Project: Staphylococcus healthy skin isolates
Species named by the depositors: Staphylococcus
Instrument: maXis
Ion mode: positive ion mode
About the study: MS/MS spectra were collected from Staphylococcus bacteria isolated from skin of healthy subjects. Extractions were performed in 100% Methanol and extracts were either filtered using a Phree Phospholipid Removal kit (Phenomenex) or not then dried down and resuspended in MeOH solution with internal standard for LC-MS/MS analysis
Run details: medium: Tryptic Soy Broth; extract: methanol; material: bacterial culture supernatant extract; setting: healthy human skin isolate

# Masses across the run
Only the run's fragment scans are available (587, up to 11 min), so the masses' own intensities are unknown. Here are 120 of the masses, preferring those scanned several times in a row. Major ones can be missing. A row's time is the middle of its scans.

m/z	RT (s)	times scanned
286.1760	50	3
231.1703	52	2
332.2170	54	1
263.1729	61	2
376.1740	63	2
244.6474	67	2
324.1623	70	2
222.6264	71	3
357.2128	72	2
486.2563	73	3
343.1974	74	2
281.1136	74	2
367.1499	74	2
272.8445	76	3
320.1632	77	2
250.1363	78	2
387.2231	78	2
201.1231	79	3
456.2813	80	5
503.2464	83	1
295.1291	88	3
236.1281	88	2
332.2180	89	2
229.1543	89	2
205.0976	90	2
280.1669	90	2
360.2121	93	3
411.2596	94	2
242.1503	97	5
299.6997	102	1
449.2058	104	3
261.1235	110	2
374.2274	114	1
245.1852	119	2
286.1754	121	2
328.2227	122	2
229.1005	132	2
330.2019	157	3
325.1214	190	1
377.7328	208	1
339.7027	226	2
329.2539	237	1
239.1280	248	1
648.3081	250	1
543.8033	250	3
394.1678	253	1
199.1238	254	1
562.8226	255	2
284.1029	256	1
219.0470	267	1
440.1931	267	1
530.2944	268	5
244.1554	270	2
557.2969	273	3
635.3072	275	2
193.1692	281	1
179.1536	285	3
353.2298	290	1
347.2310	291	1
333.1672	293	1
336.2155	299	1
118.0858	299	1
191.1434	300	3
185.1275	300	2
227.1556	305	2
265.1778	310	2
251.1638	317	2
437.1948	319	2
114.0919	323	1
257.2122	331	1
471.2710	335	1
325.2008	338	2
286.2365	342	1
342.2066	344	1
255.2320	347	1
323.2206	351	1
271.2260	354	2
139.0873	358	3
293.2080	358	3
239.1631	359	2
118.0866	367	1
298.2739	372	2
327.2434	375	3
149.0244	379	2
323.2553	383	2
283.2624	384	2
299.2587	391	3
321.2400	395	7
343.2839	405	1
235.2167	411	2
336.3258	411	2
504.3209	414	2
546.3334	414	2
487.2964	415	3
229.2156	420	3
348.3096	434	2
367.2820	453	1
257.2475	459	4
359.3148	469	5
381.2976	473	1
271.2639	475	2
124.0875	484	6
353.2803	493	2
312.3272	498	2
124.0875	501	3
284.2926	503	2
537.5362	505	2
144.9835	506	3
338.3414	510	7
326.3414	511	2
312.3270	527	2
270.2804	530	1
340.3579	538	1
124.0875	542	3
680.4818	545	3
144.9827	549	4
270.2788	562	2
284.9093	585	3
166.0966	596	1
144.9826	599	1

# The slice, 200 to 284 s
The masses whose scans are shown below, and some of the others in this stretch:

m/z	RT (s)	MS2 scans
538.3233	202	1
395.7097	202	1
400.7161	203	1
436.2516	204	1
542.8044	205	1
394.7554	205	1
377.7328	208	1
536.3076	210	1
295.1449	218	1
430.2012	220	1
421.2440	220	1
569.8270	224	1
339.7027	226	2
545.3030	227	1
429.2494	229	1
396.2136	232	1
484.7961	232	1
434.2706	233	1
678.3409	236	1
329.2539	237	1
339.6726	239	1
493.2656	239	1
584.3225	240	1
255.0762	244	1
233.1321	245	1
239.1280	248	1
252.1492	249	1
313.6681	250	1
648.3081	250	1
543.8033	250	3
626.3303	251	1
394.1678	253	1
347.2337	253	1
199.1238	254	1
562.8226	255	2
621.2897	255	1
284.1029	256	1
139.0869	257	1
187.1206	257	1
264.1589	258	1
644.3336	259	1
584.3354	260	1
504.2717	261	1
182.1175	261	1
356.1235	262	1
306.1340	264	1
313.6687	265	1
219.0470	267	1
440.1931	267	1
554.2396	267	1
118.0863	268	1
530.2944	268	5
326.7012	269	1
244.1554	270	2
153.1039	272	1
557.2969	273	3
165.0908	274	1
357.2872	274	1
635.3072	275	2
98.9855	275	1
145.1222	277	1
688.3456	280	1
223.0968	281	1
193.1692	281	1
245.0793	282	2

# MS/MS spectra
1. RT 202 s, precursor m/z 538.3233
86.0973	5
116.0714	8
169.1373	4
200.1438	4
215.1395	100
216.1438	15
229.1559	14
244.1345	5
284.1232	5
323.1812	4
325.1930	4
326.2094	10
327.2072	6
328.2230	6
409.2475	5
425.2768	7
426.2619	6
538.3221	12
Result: Low-mass fragments fit 116.0714 C5H10NO2+, 86.0973 C5H12N+.

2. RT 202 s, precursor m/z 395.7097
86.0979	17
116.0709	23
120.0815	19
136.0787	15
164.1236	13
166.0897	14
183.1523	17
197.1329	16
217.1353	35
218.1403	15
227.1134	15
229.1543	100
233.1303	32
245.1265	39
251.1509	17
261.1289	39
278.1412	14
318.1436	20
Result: Low-mass fragments fit 116.0709 C5H10NO2+, 86.0979 C5H12N+.

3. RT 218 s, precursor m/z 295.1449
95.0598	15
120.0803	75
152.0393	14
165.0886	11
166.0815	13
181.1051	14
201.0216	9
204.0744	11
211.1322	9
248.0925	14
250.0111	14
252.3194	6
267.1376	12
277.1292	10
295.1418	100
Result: Ion formula probably C18H19N2O2+. This scan alone may not settle the call.

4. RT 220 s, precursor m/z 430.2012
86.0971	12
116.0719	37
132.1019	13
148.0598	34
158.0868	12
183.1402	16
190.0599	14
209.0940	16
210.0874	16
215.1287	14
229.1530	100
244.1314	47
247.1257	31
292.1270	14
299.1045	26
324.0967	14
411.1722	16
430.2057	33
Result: Low-mass fragments fit 116.0719 C5H10NO2+, 86.0971 C5H12N+.

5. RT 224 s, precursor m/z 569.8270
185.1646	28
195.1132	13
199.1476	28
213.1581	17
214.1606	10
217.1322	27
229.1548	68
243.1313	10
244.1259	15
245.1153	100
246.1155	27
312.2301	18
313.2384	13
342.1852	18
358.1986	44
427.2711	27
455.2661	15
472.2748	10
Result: Not annotated.

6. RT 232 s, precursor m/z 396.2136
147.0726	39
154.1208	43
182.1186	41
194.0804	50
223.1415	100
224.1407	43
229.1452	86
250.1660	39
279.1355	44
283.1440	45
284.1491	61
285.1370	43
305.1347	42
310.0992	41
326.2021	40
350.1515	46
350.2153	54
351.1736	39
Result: Ion C19H30N3O6+, likely [M+H]+ of C19H29N3O6; structure open. This scan alone may not settle the call.
Annotated peaks:
310.0992: C13H16N3O6+ (C6H14 lost)
305.1347: C17H21O5+ (C2H9N3O lost)
284.1491: C14H22NO5+ (C5H8N2O lost)
283.1440: C17H19N2O2+
279.1355: C14H19N2O4+ (C5H11NO2 lost)
250.1660: C11H24NO5+ (C8H6N2O lost)
194.0804: C10H12NO3+
182.1186: C10H16NO2+
154.1208: C9H16NO+

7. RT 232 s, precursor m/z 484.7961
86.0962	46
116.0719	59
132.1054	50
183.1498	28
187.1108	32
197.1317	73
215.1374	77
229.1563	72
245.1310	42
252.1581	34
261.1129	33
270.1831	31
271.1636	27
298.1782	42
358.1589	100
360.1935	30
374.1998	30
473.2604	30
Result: Low-mass fragments fit 116.0719 C5H10NO2+, 86.0962 C5H12N+.

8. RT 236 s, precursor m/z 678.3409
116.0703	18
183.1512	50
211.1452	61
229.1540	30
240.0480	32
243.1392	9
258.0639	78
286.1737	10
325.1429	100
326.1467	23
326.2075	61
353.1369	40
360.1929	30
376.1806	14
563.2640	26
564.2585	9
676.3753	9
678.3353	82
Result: Low-mass fragments fit 116.0703 C5H10NO2+.

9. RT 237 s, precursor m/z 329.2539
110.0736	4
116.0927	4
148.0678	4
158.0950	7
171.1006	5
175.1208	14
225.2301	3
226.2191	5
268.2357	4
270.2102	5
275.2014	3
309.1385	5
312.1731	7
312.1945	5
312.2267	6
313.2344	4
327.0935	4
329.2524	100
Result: Ion formula probably C16H33N4O3+.
Ranked candidates for C16H32N4O3 [M+H]+:
C10:0 N-Acyl Arginine, CCCCCCCCCC(=O)NC(CCCNC(=N)N)C(=O)O (in silico) 0.13
other 0.87
Annotated peaks:
329.2524: precursor
312.2267: C16H30N3O3+ (NH3 lost)
268.2357: C15H30N3O+ (CH3NO2 lost)
225.2301: C14H29N2+ (C2H4N2O3 lost)
171.1006: C9H15O3+ (C7H18N4 lost)
158.0950: C11H12N+

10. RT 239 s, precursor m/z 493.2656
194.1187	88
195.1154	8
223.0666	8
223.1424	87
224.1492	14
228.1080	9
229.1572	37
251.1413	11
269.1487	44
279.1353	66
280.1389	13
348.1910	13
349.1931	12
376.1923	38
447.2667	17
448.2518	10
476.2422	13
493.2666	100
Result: Ion C24H37N4O7+, likely [M+H]+ of C24H36N4O7; structure open. This scan alone may not settle the call.
Annotated peaks:
493.2666: precursor
476.2422: C24H34N3O7+ (NH3 lost)
348.1910: C18H26N3O4+ (C6H11NO3 lost)
279.1353: C14H19N2O4+
269.1487: C13H21N2O4+
229.1572: C16H21O+
228.1080: C7H18NO7+
224.1492: C9H22NO5+
223.0666: C5H11N4O6+
195.1154: C15H15+
194.1187: C11H16NO2+

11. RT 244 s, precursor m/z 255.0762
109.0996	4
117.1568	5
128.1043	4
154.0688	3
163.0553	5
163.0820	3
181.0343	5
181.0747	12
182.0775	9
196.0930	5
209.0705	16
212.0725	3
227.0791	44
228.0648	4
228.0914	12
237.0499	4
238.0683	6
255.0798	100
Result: Losses from the precursor: CH2O2 to 209.0705, C2H2O3 to 181.0747. Ranked ion formulas (unconfirmed): C14H11N2O3+ 0.70. The first would be C14H10N2O3 as [M+H]+. If C14H11N2O3+: peaks explained: 228.0648 C13H10NO3+, 227.0791 C13H11N2O2+, 212.0725 C13H10NO2+, 209.0705 C13H9N2O+, 181.0747 C12H9N2+, 163.0553 C13H7+.

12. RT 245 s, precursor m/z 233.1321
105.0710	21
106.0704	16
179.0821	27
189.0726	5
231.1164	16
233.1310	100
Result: The ion is C18H17+. This scan alone may not settle the call.

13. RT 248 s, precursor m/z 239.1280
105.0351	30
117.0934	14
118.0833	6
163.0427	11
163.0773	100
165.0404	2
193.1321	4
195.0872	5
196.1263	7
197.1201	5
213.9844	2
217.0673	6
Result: The ion is C13H19O4+. This scan alone may not settle the call. Much of the strong signal is not assigned to this ion.

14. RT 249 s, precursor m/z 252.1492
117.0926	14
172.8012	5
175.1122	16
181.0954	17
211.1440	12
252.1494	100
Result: Ion formula probably C16H18N3+. This scan alone may not settle the call.

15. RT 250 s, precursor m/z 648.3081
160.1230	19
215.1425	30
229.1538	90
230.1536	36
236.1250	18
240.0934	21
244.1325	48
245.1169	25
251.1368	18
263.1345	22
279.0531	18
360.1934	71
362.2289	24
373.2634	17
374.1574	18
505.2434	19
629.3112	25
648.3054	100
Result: Ion C31H43N7NaO7+, likely [M+Na]+ of C31H43N7O7; structure open. This ion alone may not settle the call.

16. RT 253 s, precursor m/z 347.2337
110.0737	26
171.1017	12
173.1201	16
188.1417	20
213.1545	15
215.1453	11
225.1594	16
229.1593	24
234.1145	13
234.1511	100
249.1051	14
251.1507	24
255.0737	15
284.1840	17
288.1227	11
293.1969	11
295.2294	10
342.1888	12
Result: Ion C20H31N2O3+, likely [M+H]+ of C20H30N2O3; structure open. Likely class: Carboxylic acids and derivatives. This scan alone may not settle the call.
Annotated peaks:
234.1511: C14H20NO2+ (C6H11NO lost)
234.1145: C13H16NO3+ (C7H15N lost)
229.1593: C16H21O+ (C4H10N2O2 lost)
225.1594: C12H21N2O2+ (C8H10O lost)
188.1417: C13H18N+ (C7H13NO3 lost)
171.1017: C9H15O3+ (C11H16N2 lost)

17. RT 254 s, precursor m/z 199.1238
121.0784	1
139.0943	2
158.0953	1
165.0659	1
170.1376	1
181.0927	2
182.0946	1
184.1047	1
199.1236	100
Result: Ion formula probably C13H15N2+.

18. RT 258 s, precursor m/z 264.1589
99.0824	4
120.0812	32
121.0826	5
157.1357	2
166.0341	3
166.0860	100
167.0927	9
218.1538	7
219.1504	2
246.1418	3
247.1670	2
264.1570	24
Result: [M+H]+ of C15H21NO3; best candidate, uncertain: Phe-C6:0, CCCCCC(=O)NC(Cc1ccccc1)C(=O)O. Likely class: Carboxylic acids and derivatives.
Ranked candidates for C15H21NO3 [M+H]+:
Phe-C6:0, CCCCCC(=O)NC(Cc1ccccc1)C(=O)O 0.65
2-(4-methylpentanoylamino)-3-phenylpropanoic acid, CC(C)CCC(=O)NC(Cc1ccccc1)C(=O)O 0.07
other 0.28
Annotated peaks:
264.1570: precursor
218.1538: C14H20NO+ (CH2O2 lost)
166.0860: C9H12NO2+ (C6H10O lost)
120.0812: C8H10N+ (C7H12O3 lost)

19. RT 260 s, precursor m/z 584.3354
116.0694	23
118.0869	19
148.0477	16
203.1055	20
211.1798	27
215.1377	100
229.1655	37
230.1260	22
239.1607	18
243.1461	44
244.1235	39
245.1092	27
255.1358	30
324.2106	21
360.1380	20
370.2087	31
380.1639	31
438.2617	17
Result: Low-mass fragments fit 118.0869 C5H12NO2+, 116.0694 C5H10NO2+.

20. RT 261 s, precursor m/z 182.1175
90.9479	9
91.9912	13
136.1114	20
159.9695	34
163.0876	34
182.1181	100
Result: Ion formula probably C10H16NO2+. This scan alone may not settle the call.

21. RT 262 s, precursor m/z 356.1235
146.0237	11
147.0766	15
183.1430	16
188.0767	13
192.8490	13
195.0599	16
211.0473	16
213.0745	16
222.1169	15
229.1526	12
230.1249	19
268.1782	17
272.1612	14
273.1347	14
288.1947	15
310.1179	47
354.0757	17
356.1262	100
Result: Losses from the precursor: CH2O2 to 310.1179.

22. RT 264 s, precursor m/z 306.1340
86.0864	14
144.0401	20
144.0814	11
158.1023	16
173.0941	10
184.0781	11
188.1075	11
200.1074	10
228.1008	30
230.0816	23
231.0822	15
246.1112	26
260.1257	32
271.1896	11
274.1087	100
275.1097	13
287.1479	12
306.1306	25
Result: Ion C16H20NO5+, likely [M+H]+ of C16H19NO5; structure open.
Annotated peaks:
306.1306: precursor
274.1087: C15H16NO4+ (CH4O lost)
260.1257: C15H18NO3+ (CH2O2 lost)
246.1112: C14H16NO3+ (C2H4O2 lost)
230.0816: C13H12NO3+ (C3H8O2 lost)
228.1008: C14H14NO2+ (C2H6O3 lost)
200.1074: C13H14NO+ (C3H6O4 lost)
188.1075: C12H14NO+ (C4H6O4 lost)
173.0941: C12H13O+ (C4H7NO4 lost)
144.0814: C10H10N+ (C6H10O5 lost)

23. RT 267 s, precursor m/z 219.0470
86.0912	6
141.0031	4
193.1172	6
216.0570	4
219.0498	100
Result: Ion formula probably C12H11O2S+. This scan alone may not settle the call.

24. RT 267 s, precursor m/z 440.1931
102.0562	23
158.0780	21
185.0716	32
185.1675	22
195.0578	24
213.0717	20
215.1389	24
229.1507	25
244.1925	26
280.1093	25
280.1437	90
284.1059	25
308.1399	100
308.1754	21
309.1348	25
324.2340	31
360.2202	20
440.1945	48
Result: Ion C22H26N5O5+, likely [M+H]+ of C22H25N5O5; structure open. This scan alone may not settle the call.
Ranked candidates for C22H25N5O5 [M+H]+:
CC(C)CC(NC(=O)c1cc2c(cn1)[nH]c1ccccc12)C(=O)NC(CC(N)=O)C(=O)O (in silico) 0.13
other 0.87
Annotated peaks:
440.1945: precursor
309.1348: C17H17N4O2+ (C5H9NO3 lost)
308.1754: C19H22N3O+ (C3H4N2O4 lost)
308.1399: C18H18N3O2+ (C4H8N2O3 lost)
280.1437: C17H18N3O+ (C5H8N2O4 lost)
215.1389: C10H19N2O3+
213.0717: C17H9+
185.0716: C11H9N2O+
102.0562: C4H8NO2+

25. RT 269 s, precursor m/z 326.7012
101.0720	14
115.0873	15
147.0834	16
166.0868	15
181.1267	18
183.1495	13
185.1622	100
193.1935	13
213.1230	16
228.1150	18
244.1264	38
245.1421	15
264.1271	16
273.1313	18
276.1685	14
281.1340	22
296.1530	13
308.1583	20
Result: Low-mass fragments fit 115.0873 C5H11N2O+, 101.0720 C4H9N2O+.

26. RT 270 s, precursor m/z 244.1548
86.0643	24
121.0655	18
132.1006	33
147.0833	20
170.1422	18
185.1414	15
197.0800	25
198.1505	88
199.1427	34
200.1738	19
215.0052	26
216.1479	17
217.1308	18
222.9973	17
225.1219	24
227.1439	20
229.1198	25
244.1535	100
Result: Ion formula probably C12H22NO4+. This scan alone may not settle the call.

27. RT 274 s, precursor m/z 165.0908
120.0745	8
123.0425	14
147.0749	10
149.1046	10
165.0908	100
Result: Ion C10H13O2+, likely [M+H]+ of C10H12O2; structure open.

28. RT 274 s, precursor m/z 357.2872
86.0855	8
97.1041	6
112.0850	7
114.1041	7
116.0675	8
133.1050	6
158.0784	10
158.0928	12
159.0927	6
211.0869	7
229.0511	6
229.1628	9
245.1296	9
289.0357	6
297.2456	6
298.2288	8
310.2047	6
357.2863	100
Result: Ion formula probably C18H37N4O3+. This scan alone may not settle the call.

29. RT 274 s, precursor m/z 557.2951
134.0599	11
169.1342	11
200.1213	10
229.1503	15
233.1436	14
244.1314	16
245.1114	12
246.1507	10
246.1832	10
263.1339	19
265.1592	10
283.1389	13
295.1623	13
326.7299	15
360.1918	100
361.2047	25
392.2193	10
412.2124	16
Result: Ion C29H41N4O7+, likely [M+H]+ of C29H40N4O7; structure open. This scan alone may not settle the call.
Annotated peaks:
412.2124: C24H30NO5+ (C5H11N3O2 lost)
283.1389: C12H19N4O4+
265.1592: C19H21O+
263.1339: C9H19N4O5+
246.1507: C15H20NO2+
169.1342: C9H17N2O+
134.0599: C8H8NO+

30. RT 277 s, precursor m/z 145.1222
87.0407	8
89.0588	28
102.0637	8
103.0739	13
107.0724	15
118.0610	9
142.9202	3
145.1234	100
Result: The ion is C8H17O2+. This scan alone may not settle the call.

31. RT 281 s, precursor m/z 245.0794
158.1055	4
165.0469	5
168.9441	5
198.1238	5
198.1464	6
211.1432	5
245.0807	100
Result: The ion is C12H14NaO4+. This ion alone may not settle the call.

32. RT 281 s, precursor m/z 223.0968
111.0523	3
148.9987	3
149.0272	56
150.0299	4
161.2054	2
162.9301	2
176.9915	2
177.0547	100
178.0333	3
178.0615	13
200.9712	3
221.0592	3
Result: Likely Diethyl phthalate, CCOC(=O)c1ccccc1C(=O)OCC (C12H14O4, [M+H]+). This scan alone may not settle the call.
Ranked candidates for C12H14O4 [M+H]+:
Diethyl phthalate, CCOC(=O)c1ccccc1C(=O)OCC 0.88
other 0.12
Annotated peaks:
177.0547: C10H9O3+ (C2H6O lost)

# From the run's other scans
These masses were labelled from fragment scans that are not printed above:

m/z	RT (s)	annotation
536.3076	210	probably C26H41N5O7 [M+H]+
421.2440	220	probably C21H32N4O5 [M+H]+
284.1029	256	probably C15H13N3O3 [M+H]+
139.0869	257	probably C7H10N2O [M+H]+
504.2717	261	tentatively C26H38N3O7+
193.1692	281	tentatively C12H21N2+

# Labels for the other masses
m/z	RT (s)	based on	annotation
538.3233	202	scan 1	unknown
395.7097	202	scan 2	unknown
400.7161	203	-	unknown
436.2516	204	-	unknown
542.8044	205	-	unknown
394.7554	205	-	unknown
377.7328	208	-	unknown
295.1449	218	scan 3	tentatively C18H19N2O2+
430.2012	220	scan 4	unknown
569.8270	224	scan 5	unknown
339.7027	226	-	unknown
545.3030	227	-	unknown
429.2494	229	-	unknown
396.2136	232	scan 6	probably C19H29N3O6 [M+H]+
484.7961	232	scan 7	unknown
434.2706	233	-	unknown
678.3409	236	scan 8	unknown
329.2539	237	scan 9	tentatively C16H33N4O3+
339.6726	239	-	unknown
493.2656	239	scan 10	probably C24H36N4O7 [M+H]+
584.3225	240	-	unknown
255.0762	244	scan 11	unknown
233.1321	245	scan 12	probably C18H17+
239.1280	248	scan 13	probably C13H19O4+ (the spectrum may be mixed)
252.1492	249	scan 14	tentatively C16H18N3+
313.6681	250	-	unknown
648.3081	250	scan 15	probably C31H43N7O7 [M+Na]+
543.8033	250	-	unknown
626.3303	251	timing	probably [M+H]+ of the molecule that gives 648.3081 (C31H43N7O7)
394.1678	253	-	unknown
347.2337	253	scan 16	probably C20H30N2O3 [M+H]+
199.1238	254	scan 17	tentatively C13H15N2+
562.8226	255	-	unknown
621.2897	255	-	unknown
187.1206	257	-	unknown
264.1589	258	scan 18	tentatively Phe-C6:0, C15H21NO3 [M+H]+
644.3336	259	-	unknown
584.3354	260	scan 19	unknown
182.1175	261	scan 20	tentatively C10H16NO2+
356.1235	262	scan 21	unknown
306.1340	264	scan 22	probably C16H19NO5 [M+H]+
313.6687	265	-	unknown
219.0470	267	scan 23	tentatively C12H11O2S+
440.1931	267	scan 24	probably C22H25N5O5 [M+H]+
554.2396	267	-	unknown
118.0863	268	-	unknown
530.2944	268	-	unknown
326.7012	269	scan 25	unknown
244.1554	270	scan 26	tentatively C12H22NO4+
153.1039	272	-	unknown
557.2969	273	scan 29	probably C29H40N4O7 [M+H]+
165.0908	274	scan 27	probably C10H12O2 [M+H]+
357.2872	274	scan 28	tentatively C18H37N4O3+
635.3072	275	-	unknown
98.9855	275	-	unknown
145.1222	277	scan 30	probably C8H17O2+
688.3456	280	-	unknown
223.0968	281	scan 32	likely Diethyl phthalate, C12H14O4 [M+H]+, usually a lab contaminant
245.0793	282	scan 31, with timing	probably [M+Na]+ of the molecule that gives 223.0968 (likely Diethyl phthalate), usually a lab contaminant

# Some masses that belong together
- At 250 s, 2 masses probably come from one molecule, C31H43N7O7: 648.3081 [M+Na]+ and 626.3303 [M+H]+.
- At 281 s, 2 masses probably come from one molecule, likely Diethyl phthalate (C12H14O4), usually a lab contaminant: 223.0968 [M+H]+ and 245.0793 [M+Na]+.